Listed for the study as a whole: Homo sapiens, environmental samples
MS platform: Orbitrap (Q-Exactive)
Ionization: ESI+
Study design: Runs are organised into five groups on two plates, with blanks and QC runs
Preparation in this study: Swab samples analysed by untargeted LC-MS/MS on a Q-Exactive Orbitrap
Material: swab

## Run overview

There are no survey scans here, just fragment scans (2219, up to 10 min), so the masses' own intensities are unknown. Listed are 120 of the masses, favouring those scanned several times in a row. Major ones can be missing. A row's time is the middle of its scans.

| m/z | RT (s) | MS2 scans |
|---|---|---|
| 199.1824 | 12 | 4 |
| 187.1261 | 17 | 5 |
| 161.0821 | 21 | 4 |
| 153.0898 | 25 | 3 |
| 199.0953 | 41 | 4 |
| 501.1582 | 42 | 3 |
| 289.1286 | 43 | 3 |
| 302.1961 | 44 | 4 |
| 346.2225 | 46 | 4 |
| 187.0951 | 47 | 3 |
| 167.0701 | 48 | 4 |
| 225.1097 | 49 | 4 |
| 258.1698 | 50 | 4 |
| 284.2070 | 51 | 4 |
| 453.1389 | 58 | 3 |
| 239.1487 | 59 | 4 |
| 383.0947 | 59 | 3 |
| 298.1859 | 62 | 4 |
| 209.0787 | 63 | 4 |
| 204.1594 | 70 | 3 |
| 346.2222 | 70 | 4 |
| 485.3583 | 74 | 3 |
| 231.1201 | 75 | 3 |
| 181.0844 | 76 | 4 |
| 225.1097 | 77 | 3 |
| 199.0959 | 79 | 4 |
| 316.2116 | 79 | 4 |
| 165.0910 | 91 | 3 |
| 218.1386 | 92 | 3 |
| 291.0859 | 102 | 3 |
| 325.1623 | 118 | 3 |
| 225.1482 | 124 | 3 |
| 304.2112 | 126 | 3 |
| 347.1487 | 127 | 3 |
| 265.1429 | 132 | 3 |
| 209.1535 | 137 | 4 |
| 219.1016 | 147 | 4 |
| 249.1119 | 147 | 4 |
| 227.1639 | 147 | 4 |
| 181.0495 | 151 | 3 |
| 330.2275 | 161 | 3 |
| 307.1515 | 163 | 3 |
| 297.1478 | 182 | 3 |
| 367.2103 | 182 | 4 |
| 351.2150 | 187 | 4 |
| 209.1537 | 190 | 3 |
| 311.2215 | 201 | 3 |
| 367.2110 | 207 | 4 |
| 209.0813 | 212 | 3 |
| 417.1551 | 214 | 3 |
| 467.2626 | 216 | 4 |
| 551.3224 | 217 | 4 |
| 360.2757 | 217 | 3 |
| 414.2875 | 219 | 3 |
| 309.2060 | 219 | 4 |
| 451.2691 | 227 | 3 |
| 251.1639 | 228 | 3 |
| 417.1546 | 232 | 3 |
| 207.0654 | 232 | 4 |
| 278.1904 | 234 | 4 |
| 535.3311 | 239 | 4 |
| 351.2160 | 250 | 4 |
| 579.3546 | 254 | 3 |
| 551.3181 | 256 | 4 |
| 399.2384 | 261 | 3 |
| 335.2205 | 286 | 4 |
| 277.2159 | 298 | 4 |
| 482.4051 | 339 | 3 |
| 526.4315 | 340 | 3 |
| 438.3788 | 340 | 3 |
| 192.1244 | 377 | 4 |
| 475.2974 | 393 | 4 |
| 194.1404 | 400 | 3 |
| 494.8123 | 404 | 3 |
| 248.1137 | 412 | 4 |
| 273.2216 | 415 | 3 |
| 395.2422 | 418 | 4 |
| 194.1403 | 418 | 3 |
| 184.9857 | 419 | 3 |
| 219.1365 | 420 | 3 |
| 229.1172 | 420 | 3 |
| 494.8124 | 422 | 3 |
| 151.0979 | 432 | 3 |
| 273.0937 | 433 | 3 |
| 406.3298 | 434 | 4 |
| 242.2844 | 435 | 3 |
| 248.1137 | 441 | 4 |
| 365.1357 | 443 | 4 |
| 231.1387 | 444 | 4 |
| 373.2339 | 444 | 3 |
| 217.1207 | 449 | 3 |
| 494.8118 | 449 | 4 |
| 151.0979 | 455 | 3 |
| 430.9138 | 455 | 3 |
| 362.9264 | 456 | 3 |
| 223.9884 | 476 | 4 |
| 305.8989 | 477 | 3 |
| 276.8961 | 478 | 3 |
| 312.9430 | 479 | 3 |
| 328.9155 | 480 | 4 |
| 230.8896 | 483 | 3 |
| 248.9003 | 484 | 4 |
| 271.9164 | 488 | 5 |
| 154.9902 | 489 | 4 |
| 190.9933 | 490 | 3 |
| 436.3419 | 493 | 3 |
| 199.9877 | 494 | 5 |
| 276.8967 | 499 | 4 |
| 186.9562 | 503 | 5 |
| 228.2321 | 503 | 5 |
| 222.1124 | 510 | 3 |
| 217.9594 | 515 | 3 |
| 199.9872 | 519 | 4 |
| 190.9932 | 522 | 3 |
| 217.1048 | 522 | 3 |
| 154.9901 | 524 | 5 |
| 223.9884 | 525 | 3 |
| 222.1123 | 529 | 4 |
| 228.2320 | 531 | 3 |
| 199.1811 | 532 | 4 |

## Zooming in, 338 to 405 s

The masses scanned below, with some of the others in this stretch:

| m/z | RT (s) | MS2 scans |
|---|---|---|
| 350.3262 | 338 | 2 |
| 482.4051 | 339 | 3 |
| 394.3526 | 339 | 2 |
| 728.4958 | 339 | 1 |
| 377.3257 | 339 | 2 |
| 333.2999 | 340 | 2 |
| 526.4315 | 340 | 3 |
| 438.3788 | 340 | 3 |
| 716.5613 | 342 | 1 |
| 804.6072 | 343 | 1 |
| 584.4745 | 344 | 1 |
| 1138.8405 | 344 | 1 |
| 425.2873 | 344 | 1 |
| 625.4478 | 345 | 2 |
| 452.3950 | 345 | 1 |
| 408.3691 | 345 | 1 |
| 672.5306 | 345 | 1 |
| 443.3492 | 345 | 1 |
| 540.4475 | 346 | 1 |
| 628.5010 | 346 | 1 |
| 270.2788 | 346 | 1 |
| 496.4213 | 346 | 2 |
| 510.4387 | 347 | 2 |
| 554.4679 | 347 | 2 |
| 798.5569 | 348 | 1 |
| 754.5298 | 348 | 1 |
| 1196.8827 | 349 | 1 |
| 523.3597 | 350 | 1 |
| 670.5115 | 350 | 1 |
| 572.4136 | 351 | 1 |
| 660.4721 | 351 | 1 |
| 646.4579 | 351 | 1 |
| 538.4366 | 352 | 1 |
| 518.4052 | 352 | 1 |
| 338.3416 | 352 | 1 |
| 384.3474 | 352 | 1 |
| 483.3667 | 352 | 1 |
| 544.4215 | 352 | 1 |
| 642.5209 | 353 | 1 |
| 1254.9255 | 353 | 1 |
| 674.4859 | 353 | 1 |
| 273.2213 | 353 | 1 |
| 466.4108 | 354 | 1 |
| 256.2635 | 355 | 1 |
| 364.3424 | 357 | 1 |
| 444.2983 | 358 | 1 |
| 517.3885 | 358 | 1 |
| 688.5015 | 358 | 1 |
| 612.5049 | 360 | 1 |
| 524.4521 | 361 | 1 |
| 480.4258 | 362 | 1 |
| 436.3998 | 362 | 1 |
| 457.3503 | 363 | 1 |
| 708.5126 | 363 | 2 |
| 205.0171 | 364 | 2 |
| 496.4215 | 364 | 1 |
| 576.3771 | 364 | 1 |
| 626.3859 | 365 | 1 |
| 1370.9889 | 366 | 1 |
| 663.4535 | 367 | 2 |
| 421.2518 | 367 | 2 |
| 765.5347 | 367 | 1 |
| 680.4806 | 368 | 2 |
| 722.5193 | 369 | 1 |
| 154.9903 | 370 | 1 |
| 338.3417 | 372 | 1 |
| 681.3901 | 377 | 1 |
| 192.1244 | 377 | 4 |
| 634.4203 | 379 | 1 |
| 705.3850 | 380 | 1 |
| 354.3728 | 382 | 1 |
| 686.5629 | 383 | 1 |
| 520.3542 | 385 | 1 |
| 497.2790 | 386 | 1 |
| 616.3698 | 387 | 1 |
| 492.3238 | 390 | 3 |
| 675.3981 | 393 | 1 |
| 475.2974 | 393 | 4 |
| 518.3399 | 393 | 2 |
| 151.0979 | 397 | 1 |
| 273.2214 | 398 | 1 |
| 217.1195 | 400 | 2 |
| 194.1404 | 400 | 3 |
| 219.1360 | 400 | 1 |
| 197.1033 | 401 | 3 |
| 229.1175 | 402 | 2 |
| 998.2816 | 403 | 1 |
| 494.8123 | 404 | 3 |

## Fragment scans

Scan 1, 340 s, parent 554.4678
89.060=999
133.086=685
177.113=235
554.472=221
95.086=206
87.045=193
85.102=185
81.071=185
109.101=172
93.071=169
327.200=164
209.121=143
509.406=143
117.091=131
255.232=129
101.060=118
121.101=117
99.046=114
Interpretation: By mass alone: 133.086 C6H13O3+, 121.101 C9H13+, 117.091 C6H13O2+, 109.101 C8H13+, 101.060 C5H9O2+, 95.086 C7H11+, 89.060 C4H9O2+, 87.045 C4H7O2+, 85.102 C6H13+. Commonly read as 133.086 (polyethylene glycol unit), 89.060 (polyethylene glycol unit), though other structures fit. No confident formula. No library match.

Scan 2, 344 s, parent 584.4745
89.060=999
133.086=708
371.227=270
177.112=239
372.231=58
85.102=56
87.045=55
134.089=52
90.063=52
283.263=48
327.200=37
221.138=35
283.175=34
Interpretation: Tentatively CCCCCCCCCCCCCCOCCOCCOCCOCCOCCOCCOCCOCCO or a related isomer (C30H62O9, [M+NH4]+). Confidence 0.63. Likely class: Organooxygen compounds.
Fragment ions: m/z 85.102 C6H13+; m/z 87.045 C4H7O2+; m/z 89.060 C4H9O2+; m/z 133.086 C6H13O3+; m/z 177.112 C8H17O4+; m/z 283.263 C18H35O2+; m/z 371.227 C16H35O9+

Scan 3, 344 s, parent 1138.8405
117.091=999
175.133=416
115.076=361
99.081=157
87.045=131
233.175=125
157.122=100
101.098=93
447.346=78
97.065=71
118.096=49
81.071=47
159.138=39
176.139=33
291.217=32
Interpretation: Tentatively CC(O)COC(C)COC(C)COC(C)COC(C)COC(C)COC(C)COC(C)COC(C)COC(C)COC(C)COC(C)COC(C)COC(C)COC(C)COC(C)COC(C)COC(C)COC(C)CO (C57H116O20, [M+NH4]+). Confidence 0.62.
Possible structures for C57H116O20 [M+NH4]+ (probability): CC(O)COC(C)COC(C)COC(C)COC(C)COC(C)COC(C)COC(C)COC(C)COC(C)COC(C)COC(C)COC(C)COC(C)COC(C)COC(C)COC(C)COC(C)COC(C)CO (0.62); not listed (0.38)
Fragment ions: m/z 87.045 C4H7O2+; m/z 97.065 C6H9O+; m/z 99.081 C6H11O+; m/z 115.076 C6H11O2+; m/z 117.091 C6H13O2+; m/z 157.122 C9H17O2+; m/z 175.133 C9H19O3+; m/z 233.175 C12H25O4+; m/z 447.346 C28H47O4+

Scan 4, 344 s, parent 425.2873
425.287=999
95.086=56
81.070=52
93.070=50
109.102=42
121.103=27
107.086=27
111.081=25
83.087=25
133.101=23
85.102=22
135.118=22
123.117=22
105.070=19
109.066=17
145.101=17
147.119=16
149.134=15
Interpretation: [M+Na]+ of C22H42O6, probably Triethylene glycol bis(2-ethylhexanoate), CCCCC(CC)C(=O)OCCOCCOCCOC(=O)C(CC)CCCC. Another ion of the same compound would help confirm this. Confidence 0.77.
Fragment ions: m/z 81.070 C6H9+; m/z 85.102 C6H13+; m/z 93.070 C7H9+; m/z 95.086 C7H11+; m/z 105.070 C8H9+; m/z 107.086 C8H11+; m/z 109.102 C8H13+; m/z 111.081 C7H11O+; m/z 123.117 C9H15+; m/z 133.101 C10H13+; m/z 145.101 C11H13+; m/z 425.287 precursor

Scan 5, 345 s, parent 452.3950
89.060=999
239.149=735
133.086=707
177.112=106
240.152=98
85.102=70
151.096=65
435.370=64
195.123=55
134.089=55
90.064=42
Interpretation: Likely CCCCCCCCCCCCCCOCCOCCOCCOCCOCCO or a close isomer (C24H50O6, [M+NH4]+). Confidence 0.74. Likely class: Organooxygen compounds.
Fragment ions: m/z 85.102 C6H13+; m/z 151.096 C6H15O4+; m/z 195.123 C8H19O5+; m/z 239.149 C10H23O6+; m/z 435.370 C24H51O6+ (loss of NH3)

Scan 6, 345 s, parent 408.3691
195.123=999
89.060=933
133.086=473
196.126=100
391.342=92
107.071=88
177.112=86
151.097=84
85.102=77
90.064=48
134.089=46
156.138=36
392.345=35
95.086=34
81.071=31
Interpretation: Tentatively 2-[2-[2-(2-tetradecoxyethoxy)ethoxy]ethoxy]ethanol, CCCCCCCCCCCCCCOCCOCCOCCOCCO or a related isomer (C22H46O5, [M+NH4]+). Confidence 0.62. Likely class: Organooxygen compounds.
Fragment ions: m/z 85.102 C6H13+; m/z 107.071 C4H11O3+; m/z 151.097 C6H15O4+; m/z 195.123 C8H19O5+; m/z 391.342 C22H47O5+ (loss of NH3)

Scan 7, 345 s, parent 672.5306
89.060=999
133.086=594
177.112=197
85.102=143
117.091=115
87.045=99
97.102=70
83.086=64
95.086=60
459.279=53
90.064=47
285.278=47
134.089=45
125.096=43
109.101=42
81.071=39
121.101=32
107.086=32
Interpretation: By mass alone: 133.086 C6H13O3+, 117.091 C6H13O2+, 97.102 C7H13+, 95.086 C7H11+, 89.060 C4H9O2+, 87.045 C4H7O2+, 85.102 C6H13+, 83.086 C6H11+. Commonly read as 133.086 (polyethylene glycol unit), 89.060 (polyethylene glycol unit), though other structures fit. No confident formula. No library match.

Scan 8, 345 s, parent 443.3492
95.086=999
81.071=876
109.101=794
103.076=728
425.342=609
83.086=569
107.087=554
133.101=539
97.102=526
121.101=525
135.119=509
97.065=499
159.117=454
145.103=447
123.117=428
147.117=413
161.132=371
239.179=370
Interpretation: By mass alone: 161.132 C12H17+, 159.117 C12H15+, 147.117 C11H15+, 133.101 C10H13+, 123.117 C9H15+, 121.101 C9H13+, 109.101 C8H13+, 103.076 C5H11O2+, 97.102 C7H13+, 97.065 C6H9O+, 95.086 C7H11+, 83.086 C6H11+. No confident formula. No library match.

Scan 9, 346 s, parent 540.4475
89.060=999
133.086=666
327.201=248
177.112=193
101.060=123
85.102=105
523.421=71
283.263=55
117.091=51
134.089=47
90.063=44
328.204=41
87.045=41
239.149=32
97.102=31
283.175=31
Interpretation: Tentatively CCCCCCCCCCCCCCOCCOCCOCCOCCOCCOCCOCCO or a related isomer (C28H58O8, [M+NH4]+). Confidence 0.58. Likely class: Organooxygen compounds.
Fragment ions: m/z 85.102 C6H13+; m/z 87.045 C4H7O2+; m/z 101.060 C5H9O2+; m/z 117.091 C6H13O2+; m/z 283.263 C18H35O2+; m/z 327.201 C14H31O8+; m/z 523.421 C28H59O8+ (loss of NH3)

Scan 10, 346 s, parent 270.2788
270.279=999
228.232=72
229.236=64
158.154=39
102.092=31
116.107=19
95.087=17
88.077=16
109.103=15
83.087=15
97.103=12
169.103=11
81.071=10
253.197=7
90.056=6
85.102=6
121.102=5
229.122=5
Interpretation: Ion C17H36NO+, likely [M+H]+ of C17H35NO; structure open. Confidence 0.92.
Possible structures for C17H35NO [M+H]+ (probability): N-octylnonanamide, CCCCCCCCNC(=O)CCCCCCCC (0.11); not listed (0.89)
Fragment ions: m/z 102.092 C5H12NO+; m/z 116.107 C6H14NO+; m/z 158.154 C9H20NO+; m/z 228.232 C14H30NO+ (loss of C3H6); m/z 270.279 precursor

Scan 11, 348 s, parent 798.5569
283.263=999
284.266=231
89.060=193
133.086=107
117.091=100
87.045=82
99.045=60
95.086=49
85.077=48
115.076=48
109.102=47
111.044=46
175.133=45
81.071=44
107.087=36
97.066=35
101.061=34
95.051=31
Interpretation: Best ion formula, uncertain: C40H80NO14+. Another ion of the same compound would help confirm this. Confidence 0.76.
Fragment ions: m/z 81.071 C6H9+; m/z 87.045 C4H7O2+; m/z 89.060 C4H9O2+; m/z 95.086 C7H11+; m/z 99.045 C5H7O2+; m/z 109.102 C8H13+; m/z 111.044 C6H7O2+; m/z 115.076 C6H11O2+; m/z 117.091 C6H13O2+; m/z 133.086 C6H13O3+; m/z 175.133 C9H19O3+; m/z 283.263 C18H35O2+

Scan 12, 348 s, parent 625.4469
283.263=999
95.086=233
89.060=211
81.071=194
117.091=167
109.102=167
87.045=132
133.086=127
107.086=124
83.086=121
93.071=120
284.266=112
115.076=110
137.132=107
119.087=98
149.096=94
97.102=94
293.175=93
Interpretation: Best ion formula, uncertain: C39H61O6+. A better scan would help confirm this. Confidence 0.79.
Fragment ions: m/z 83.086 C6H11+; m/z 87.045 C4H7O2+; m/z 95.086 C7H11+; m/z 97.102 C7H13+; m/z 107.086 C8H11+; m/z 109.102 C8H13+; m/z 115.076 C6H11O2+; m/z 117.091 C6H13O2+; m/z 137.132 C10H17+; m/z 149.096 C10H13O+; m/z 283.263 C18H35O2+; m/z 293.175 C17H25O4+

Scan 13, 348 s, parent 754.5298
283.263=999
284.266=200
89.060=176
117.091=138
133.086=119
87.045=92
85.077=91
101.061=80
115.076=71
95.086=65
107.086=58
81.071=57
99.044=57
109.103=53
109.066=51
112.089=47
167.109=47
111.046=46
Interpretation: Ion C38H76NO13+, likely [M+NH4]+ of C38H72O13; structure open. Confidence 0.73.
Possible structures for C38H72O13 [M+NH4]+ (probability): CCCCCCCCCCCCCCCC(=O)OCCOCCOCCOCCOCCOCCOCCOCCOC(=O)CCCCC(=O)O (0.10); not listed (0.90)
Fragment ions: m/z 81.071 C6H9+; m/z 89.060 C4H9O2+; m/z 95.086 C7H11+; m/z 99.044 C5H7O2+; m/z 107.086 C8H11+; m/z 115.076 C6H11O2+; m/z 117.091 C6H13O2+; m/z 133.086 C6H13O3+; m/z 283.263 C18H35O2+

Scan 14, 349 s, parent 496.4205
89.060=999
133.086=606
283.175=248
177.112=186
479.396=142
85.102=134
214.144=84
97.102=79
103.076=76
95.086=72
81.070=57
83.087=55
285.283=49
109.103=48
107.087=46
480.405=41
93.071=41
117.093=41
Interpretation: Best ion formula, uncertain: C26H58NO7+. Confidence 0.67.
Possible structures for C26H54O7 [M+NH4]+ (probability): 3,6,9,12,15,18-Hexaoxadotriacontan-1-ol, CCCCCCCCCCCCCCOCCOCCOCCOCCOCCOCCO (0.41); not listed (0.59)
Fragment ions: m/z 81.070 C6H9+; m/z 85.102 C6H13+; m/z 95.086 C7H11+; m/z 97.102 C7H13+; m/z 103.076 C5H11O2+; m/z 214.144 C11H20NO3+; m/z 283.175 C12H27O7+; m/z 479.396 C26H55O7+ (loss of NH3)

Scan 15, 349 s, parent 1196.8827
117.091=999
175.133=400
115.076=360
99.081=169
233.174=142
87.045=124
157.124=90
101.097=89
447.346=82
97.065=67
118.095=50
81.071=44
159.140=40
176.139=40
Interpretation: Tentatively CC(O)COC(C)COC(C)COC(C)COC(C)COC(C)COC(C)COC(C)COC(C)COC(C)COC(C)COC(C)COC(C)COC(C)COC(C)COC(C)COC(C)COC(C)COC(C)COC(C)CO (C60H122O21, [M+NH4]+). Confidence 0.66.
Possible structures for C60H122O21 [M+NH4]+ (probability): CC(O)COC(C)COC(C)COC(C)COC(C)COC(C)COC(C)COC(C)COC(C)COC(C)COC(C)COC(C)COC(C)COC(C)COC(C)COC(C)COC(C)COC(C)COC(C)COC(C)CO (0.66); not listed (0.34)
Fragment ions: m/z 81.071 C6H9+; m/z 87.045 C4H7O2+; m/z 97.065 C6H9O+; m/z 99.081 C6H11O+; m/z 101.097 C6H13O+; m/z 115.076 C6H11O2+; m/z 117.091 C6H13O2+; m/z 175.133 C9H19O3+; m/z 233.174 C12H25O4+

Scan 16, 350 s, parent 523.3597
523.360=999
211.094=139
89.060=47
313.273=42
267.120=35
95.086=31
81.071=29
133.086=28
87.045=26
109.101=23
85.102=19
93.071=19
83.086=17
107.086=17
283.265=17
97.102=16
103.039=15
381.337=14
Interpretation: Best ion formula, uncertain: C28H52NaO7+.
Fragment ions: m/z 81.071 C6H9+; m/z 83.086 C6H11+; m/z 85.102 C6H13+; m/z 87.045 C4H7O2+; m/z 95.086 C7H11+; m/z 97.102 C7H13+; m/z 103.039 C4H7O3+; m/z 107.086 C8H11+; m/z 109.101 C8H13+; m/z 211.094 C9H16NaO4+; m/z 267.120 C12H20NaO5+; m/z 283.265 C18H35O2+; m/z 313.273 C19H37O3+; m/z 381.337 C24H45O3+; m/z 523.360 precursor

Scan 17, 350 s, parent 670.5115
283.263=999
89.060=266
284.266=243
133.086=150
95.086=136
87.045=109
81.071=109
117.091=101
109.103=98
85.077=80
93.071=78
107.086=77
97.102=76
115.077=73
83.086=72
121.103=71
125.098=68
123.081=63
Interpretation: Ion C34H72NO11+, likely [M+NH4]+ of C34H68O11; structure open. A better scan would help confirm this. Confidence 0.87.
Possible structures for C34H68O11 [M+NH4]+ (probability): CCCCCCCCCCCCCCCC(=O)OCCOCCOCCOCCOCCOCCOCCOCCOCCO (0.31); not listed (0.69)
Fragment ions: m/z 81.071 C6H9+; m/z 83.086 C6H11+; m/z 87.045 C4H7O2+; m/z 89.060 C4H9O2+; m/z 95.086 C7H11+; m/z 97.102 C7H13+; m/z 107.086 C8H11+; m/z 117.091 C6H13O2+; m/z 133.086 C6H13O3+; m/z 283.263 C18H35O2+

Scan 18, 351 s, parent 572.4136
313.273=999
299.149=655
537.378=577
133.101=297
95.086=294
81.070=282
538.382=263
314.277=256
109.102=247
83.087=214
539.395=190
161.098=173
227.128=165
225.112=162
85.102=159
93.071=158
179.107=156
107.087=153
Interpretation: Best ion formula, uncertain: C31H58NO8+.
Fragment ions: m/z 81.070 C6H9+; m/z 85.102 C6H13+; m/z 95.086 C7H11+; m/z 109.102 C8H13+; m/z 133.101 C10H13+; m/z 179.107 C11H15O2+; m/z 225.112 C12H17O4+; m/z 227.128 C12H19O4+; m/z 299.149 C15H23O6+; m/z 313.273 C19H37O3+; m/z 537.378 C31H53O7+ (loss of H2O + NH3)

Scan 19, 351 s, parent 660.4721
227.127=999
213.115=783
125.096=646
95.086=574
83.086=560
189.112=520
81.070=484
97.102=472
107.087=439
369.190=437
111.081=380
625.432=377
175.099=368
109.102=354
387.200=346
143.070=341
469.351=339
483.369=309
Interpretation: By mass alone: 143.070 C7H11O3+, 111.081 C7H11O+, 109.102 C8H13+, 97.102 C7H13+, 95.086 C7H11+, 83.086 C6H11+, 81.070 C6H9+. No confident formula. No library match.

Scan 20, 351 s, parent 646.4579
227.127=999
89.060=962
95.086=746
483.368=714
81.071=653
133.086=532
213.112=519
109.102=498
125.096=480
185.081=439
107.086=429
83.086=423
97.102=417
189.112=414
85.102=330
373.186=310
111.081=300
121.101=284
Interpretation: By mass alone: 133.086 C6H13O3+, 121.101 C9H13+, 111.081 C7H11O+, 109.102 C8H13+, 107.086 C8H11+, 97.102 C7H13+, 95.086 C7H11+, 89.060 C4H9O2+, 85.102 C6H13+, 83.086 C6H11+, 81.071 C6H9+. Commonly read as 133.086 (polyethylene glycol unit), 89.060 (polyethylene glycol unit), though other structures fit. No confident formula. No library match.

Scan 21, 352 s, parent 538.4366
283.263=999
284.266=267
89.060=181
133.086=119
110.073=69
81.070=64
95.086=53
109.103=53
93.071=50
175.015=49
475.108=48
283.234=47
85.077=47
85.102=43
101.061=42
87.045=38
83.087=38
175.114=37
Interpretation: By mass alone: 133.086 C6H13O3+, 95.086 C7H11+, 93.071 C7H9+, 89.060 C4H9O2+, 81.070 C6H9+. Commonly read as 89.060 (polyethylene glycol unit), though other structures fit. No confident formula. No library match.

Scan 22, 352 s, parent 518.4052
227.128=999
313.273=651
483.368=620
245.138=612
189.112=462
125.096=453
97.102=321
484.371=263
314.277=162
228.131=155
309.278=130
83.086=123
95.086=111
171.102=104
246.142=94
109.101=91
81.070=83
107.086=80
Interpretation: Best ion formula, uncertain: C28H56NO7+.
Fragment ions: m/z 81.070 C6H9+; m/z 83.086 C6H11+; m/z 95.086 C7H11+; m/z 97.102 C7H13+; m/z 107.086 C8H11+; m/z 109.101 C8H13+; m/z 171.102 C9H15O3+; m/z 189.112 C9H17O4+; m/z 227.128 C12H19O4+; m/z 245.138 C12H21O5+; m/z 309.278 C20H37O2+; m/z 313.273 C19H37O3+; m/z 483.368 C28H51O6+ (loss of H2O + NH3)

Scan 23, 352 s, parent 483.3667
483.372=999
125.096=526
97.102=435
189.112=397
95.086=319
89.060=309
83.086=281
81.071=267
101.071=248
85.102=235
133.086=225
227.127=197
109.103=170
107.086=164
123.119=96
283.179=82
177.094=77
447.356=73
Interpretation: By mass alone: 133.086 C6H13O3+, 107.086 C8H11+, 101.071 C4H9N2O+, 97.102 C7H13+, 95.086 C7H11+, 89.060 C4H9O2+, 85.102 C6H13+, 83.086 C6H11+, 81.071 C6H9+. Commonly read as 133.086 (polyethylene glycol unit), 89.060 (polyethylene glycol unit), though other structures fit. No confident formula. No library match.

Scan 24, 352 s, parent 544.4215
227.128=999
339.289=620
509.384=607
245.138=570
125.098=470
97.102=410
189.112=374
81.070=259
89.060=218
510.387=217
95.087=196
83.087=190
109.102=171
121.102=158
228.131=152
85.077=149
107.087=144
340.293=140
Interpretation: Best ion formula, uncertain: C30H58NO7+.
Fragment ions: m/z 81.070 C6H9+; m/z 97.102 C7H13+; m/z 109.102 C8H13+; m/z 121.102 C9H13+; m/z 189.112 C9H17O4+; m/z 227.128 C12H19O4+; m/z 245.138 C12H21O5+; m/z 339.289 C21H39O3+; m/z 509.384 C30H53O6+ (loss of H2O + NH3)

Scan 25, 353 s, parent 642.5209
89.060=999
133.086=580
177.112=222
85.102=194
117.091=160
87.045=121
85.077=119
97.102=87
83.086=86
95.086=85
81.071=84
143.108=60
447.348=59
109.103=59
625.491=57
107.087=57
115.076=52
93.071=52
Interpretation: By mass alone: 133.086 C6H13O3+, 117.091 C6H13O2+, 115.076 C6H11O2+, 97.102 C7H13+, 95.086 C7H11+, 89.060 C4H9O2+, 87.045 C4H7O2+, 85.102 C6H13+, 85.077 C4H9N2+, 83.086 C6H11+, 81.071 C6H9+. Commonly read as 133.086 (polyethylene glycol unit), 89.060 (polyethylene glycol unit), though other structures fit. No confident formula. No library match.

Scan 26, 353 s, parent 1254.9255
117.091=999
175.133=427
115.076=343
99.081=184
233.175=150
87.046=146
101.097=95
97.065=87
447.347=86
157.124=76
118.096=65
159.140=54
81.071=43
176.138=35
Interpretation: [M+NH4]+ of C63H128O22, probably CC(O)COC(C)COC(C)COC(C)COC(C)COC(C)COC(C)COC(C)COC(C)COC(C)COC(C)COC(C)COC(C)COC(C)COC(C)COC(C)COC(C)COC(C)COC(C)COC(C)COC(C)CO. Confidence 0.77.
Possible structures for C63H128O22 [M+NH4]+ (probability): CC(O)COC(C)COC(C)COC(C)COC(C)COC(C)COC(C)COC(C)COC(C)COC(C)COC(C)COC(C)COC(C)COC(C)COC(C)COC(C)COC(C)COC(C)COC(C)COC(C)COC(C)CO (0.77); not listed (0.23)
Fragment ions: m/z 97.065 C6H9O+; m/z 99.081 C6H11O+; m/z 101.097 C6H13O+; m/z 115.076 C6H11O2+; m/z 117.091 C6H13O2+; m/z 175.133 C9H19O3+; m/z 233.175 C12H25O4+; m/z 447.347 C28H47O4+

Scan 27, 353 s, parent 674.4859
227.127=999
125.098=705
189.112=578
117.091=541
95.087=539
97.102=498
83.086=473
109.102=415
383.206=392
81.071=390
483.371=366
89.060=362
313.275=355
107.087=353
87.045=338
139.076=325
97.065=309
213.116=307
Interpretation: Best ion formula, uncertain: C36H68NO10+. A better scan would help confirm this. Confidence 0.69.
Fragment ions: m/z 81.071 C6H9+; m/z 83.086 C6H11+; m/z 87.045 C4H7O2+; m/z 97.065 C6H9O+; m/z 97.102 C7H13+; m/z 109.102 C8H13+; m/z 117.091 C6H13O2+; m/z 139.076 C8H11O2+; m/z 189.112 C9H17O4+; m/z 213.116 C14H15NO+•; m/z 227.127 C12H19O4+; m/z 313.275 C19H37O3+

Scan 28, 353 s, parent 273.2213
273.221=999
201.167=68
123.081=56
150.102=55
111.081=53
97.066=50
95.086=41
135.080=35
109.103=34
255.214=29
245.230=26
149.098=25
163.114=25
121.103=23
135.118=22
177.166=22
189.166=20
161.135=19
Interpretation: Best ion formula, uncertain: C19H29O+. A better scan would help confirm this.

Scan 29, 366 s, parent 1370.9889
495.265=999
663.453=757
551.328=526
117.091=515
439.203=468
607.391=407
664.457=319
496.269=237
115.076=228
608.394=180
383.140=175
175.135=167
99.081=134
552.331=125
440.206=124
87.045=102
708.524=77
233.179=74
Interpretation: By mass alone: 117.091 C6H13O2+, 115.076 C6H11O2+, 99.081 C6H11O+, 87.045 C4H7O2+. No confident formula. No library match.

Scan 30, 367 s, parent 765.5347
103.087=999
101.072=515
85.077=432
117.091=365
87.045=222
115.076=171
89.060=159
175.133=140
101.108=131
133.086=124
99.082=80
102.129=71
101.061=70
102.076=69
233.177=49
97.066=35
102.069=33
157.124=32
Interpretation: Best ion formula, uncertain: C38H78NaO13+. Another ion of the same compound would help confirm this. Much of the strong signal is not assigned to this ion.

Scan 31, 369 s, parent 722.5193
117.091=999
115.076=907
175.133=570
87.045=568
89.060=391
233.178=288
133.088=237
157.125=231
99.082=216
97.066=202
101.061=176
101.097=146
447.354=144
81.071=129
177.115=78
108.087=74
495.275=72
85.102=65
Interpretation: Best ion formula, uncertain: C41H72NO9+. Confidence 0.59.
Fragment ions: m/z 81.071 C6H9+; m/z 87.045 C4H7O2+; m/z 115.076 C6H11O2+; m/z 117.091 C6H13O2+; m/z 175.133 C9H19O3+; m/z 233.178 C15H23NO+•

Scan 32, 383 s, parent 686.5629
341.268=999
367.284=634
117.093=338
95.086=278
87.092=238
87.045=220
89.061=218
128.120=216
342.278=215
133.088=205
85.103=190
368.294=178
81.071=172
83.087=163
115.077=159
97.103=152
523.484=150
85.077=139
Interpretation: By mass alone: 95.086 C7H11+, 87.092 C4H11N2+. No confident formula. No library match.

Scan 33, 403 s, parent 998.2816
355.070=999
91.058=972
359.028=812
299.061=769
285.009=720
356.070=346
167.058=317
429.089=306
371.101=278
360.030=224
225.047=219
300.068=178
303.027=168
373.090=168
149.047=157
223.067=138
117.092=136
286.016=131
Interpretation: Likely siloxane background ion. Confidence 0.95.

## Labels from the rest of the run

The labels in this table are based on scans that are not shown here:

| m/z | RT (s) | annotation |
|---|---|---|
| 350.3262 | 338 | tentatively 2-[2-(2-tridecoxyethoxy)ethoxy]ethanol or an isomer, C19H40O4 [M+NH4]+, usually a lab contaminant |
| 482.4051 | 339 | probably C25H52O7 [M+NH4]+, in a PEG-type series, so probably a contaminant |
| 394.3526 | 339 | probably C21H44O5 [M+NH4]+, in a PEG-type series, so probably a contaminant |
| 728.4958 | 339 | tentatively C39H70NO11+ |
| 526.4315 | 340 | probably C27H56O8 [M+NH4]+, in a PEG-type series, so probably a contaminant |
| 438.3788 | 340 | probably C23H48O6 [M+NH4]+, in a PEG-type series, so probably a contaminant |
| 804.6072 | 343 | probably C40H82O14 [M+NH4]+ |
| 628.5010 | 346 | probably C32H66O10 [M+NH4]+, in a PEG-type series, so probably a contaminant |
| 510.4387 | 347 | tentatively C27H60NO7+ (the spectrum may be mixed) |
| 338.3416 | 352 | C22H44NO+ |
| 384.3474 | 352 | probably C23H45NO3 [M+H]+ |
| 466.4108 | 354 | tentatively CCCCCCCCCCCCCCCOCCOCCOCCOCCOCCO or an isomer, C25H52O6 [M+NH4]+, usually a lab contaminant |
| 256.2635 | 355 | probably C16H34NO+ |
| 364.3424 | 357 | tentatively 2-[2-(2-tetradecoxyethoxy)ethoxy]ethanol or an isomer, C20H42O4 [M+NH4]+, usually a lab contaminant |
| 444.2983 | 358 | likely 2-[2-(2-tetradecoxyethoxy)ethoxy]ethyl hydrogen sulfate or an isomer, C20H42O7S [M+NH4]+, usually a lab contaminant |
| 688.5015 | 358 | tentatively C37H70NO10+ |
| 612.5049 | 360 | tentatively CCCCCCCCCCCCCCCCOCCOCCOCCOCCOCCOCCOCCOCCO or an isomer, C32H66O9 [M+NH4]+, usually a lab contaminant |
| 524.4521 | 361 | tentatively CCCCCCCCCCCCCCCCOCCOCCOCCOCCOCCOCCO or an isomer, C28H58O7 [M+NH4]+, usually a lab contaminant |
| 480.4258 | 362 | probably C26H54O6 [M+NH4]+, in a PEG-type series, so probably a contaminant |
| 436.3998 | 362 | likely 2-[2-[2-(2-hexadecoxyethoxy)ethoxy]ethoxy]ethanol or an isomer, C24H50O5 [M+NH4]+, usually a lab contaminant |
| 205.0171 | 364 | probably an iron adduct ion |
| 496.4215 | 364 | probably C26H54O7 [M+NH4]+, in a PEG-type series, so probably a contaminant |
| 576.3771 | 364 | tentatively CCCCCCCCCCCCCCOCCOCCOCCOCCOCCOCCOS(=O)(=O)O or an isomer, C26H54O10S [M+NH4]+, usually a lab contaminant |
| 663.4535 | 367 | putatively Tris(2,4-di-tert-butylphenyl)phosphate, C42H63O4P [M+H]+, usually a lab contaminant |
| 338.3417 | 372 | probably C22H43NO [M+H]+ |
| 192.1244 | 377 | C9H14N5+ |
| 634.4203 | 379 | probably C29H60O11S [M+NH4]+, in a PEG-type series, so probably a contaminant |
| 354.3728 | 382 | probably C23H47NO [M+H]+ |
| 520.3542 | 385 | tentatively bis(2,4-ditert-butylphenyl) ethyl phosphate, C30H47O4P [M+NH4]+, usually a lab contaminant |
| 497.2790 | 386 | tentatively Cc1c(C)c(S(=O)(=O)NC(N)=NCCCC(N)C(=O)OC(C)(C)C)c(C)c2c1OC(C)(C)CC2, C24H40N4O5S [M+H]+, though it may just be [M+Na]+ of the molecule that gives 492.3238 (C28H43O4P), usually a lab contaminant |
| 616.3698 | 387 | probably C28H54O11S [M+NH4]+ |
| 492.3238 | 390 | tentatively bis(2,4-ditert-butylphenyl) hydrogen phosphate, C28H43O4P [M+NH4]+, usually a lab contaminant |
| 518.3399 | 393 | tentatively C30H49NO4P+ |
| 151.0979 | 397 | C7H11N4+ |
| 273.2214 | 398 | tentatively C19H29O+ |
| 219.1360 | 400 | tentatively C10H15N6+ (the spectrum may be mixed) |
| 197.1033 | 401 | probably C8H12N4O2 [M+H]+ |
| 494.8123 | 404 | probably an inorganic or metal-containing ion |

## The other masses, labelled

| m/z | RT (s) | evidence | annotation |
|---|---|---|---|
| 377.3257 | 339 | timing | probably [M+H]+ of the molecule that gives 394.3526 (C21H44O5), in a PEG-type series, so probably a contaminant |
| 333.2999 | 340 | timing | probably [M+H]+ of the molecule that gives 350.3262 (tentatively 2-[2-(2-tridecoxyethoxy)ethoxy]ethanol or an isomer), usually a lab contaminant |
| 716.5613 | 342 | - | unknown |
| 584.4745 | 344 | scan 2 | tentatively CCCCCCCCCCCCCCOCCOCCOCCOCCOCCOCCOCCOCCO or an isomer, C30H62O9 [M+NH4]+, usually a lab contaminant |
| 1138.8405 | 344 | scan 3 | tentatively CC(O)COC(C)COC(C)COC(C)COC(C)COC(C)COC(C)COC(C)COC(C)COC(C)COC(C)COC(C)COC(C)COC(C)COC(C)COC(C)COC(C)COC(C)COC(C)CO, C57H116O20 [M+NH4]+, usually a lab contaminant |
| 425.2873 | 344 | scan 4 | likely Triethylene glycol bis(2-ethylhexanoate), C22H42O6 [M+Na]+, usually a lab contaminant |
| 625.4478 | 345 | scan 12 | tentatively C39H61O6+ |
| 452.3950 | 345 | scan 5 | likely CCCCCCCCCCCCCCOCCOCCOCCOCCOCCO or an isomer, C24H50O6 [M+NH4]+, usually a lab contaminant |
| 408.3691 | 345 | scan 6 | tentatively 2-[2-[2-(2-tetradecoxyethoxy)ethoxy]ethoxy]ethanol or an isomer, C22H46O5 [M+NH4]+, usually a lab contaminant |
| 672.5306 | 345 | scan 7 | unknown |
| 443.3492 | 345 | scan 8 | unknown |
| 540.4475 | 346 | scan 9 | tentatively CCCCCCCCCCCCCCOCCOCCOCCOCCOCCOCCOCCO or an isomer, C28H58O8 [M+NH4]+, usually a lab contaminant |
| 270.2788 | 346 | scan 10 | probably C17H35NO [M+H]+ |
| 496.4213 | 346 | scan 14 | tentatively C26H58NO7+, in a PEG-type series, so probably a contaminant |
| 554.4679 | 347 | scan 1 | unknown |
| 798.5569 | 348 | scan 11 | tentatively C40H80NO14+ |
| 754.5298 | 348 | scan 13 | probably C38H72O13 [M+NH4]+ |
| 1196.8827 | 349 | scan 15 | tentatively CC(O)COC(C)COC(C)COC(C)COC(C)COC(C)COC(C)COC(C)COC(C)COC(C)COC(C)COC(C)COC(C)COC(C)COC(C)COC(C)COC(C)COC(C)COC(C)COC(C)CO, C60H122O21 [M+NH4]+, usually a lab contaminant |
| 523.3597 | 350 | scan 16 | tentatively C28H52NaO7+ |
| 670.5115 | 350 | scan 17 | probably C34H68O11 [M+NH4]+ |
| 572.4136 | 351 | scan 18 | tentatively C31H58NO8+ |
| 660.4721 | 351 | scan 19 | unknown |
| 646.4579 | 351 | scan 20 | unknown |
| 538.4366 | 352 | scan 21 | unknown |
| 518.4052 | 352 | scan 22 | tentatively C28H56NO7+ |
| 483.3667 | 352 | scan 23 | unknown |
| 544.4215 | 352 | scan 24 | tentatively C30H58NO7+ |
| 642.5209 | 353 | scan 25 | unknown |
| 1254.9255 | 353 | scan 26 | likely CC(O)COC(C)COC(C)COC(C)COC(C)COC(C)COC(C)COC(C)COC(C)COC(C)COC(C)COC(C)COC(C)COC(C)COC(C)COC(C)COC(C)COC(C)COC(C)COC(C)COC(C)CO, C63H128O22 [M+NH4]+, usually a lab contaminant |
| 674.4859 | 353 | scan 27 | tentatively C36H68NO10+ |
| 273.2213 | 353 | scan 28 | tentatively C19H29O+ |
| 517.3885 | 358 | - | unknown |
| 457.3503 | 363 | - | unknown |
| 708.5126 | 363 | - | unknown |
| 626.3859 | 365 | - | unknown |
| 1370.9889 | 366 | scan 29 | unknown |
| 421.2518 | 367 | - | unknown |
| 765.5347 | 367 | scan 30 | tentatively C38H78NaO13+ (the spectrum may be mixed) |
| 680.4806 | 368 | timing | probably [M+NH4]+ of the molecule that gives 663.4535 (putatively Tris(2,4-di-tert-butylphenyl)phosphate), usually a lab contaminant |
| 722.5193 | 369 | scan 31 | tentatively C41H72NO9+ |
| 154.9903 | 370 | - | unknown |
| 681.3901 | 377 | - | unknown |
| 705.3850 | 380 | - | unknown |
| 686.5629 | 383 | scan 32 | unknown |
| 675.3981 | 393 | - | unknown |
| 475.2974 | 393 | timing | probably [M+H]+ of the molecule that gives 492.3238 (C28H43O4P), usually a lab contaminant |
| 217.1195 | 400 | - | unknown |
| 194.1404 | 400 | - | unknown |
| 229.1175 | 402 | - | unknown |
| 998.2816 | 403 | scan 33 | probably a siloxane background ion |

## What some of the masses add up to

- At 338 s, 2 masses probably come from one molecule, tentatively 2-[2-(2-tridecoxyethoxy)ethoxy]ethanol or an isomer (C19H40O4), usually a lab contaminant: 350.3262 [M+NH4]+ and 333.2999 [M+H]+.
- At 339 s, 2 masses probably come from one molecule, C21H44O5, in a PEG-type series, so probably a contaminant: 394.3526 [M+NH4]+ and 377.3257 [M+H]+.
- At 367 s, 2 masses probably come from one molecule, putatively Tris(2,4-di-tert-butylphenyl)phosphate (C42H63O4P), usually a lab contaminant: 663.4535 [M+H]+ and 680.4806 [M+NH4]+.
- At 390 s, 2 masses probably come from one molecule, tentatively bis(2,4-ditert-butylphenyl) hydrogen phosphate (C28H43O4P), usually a lab contaminant: 492.3238 [M+NH4]+ and 475.2974 [M+H]+.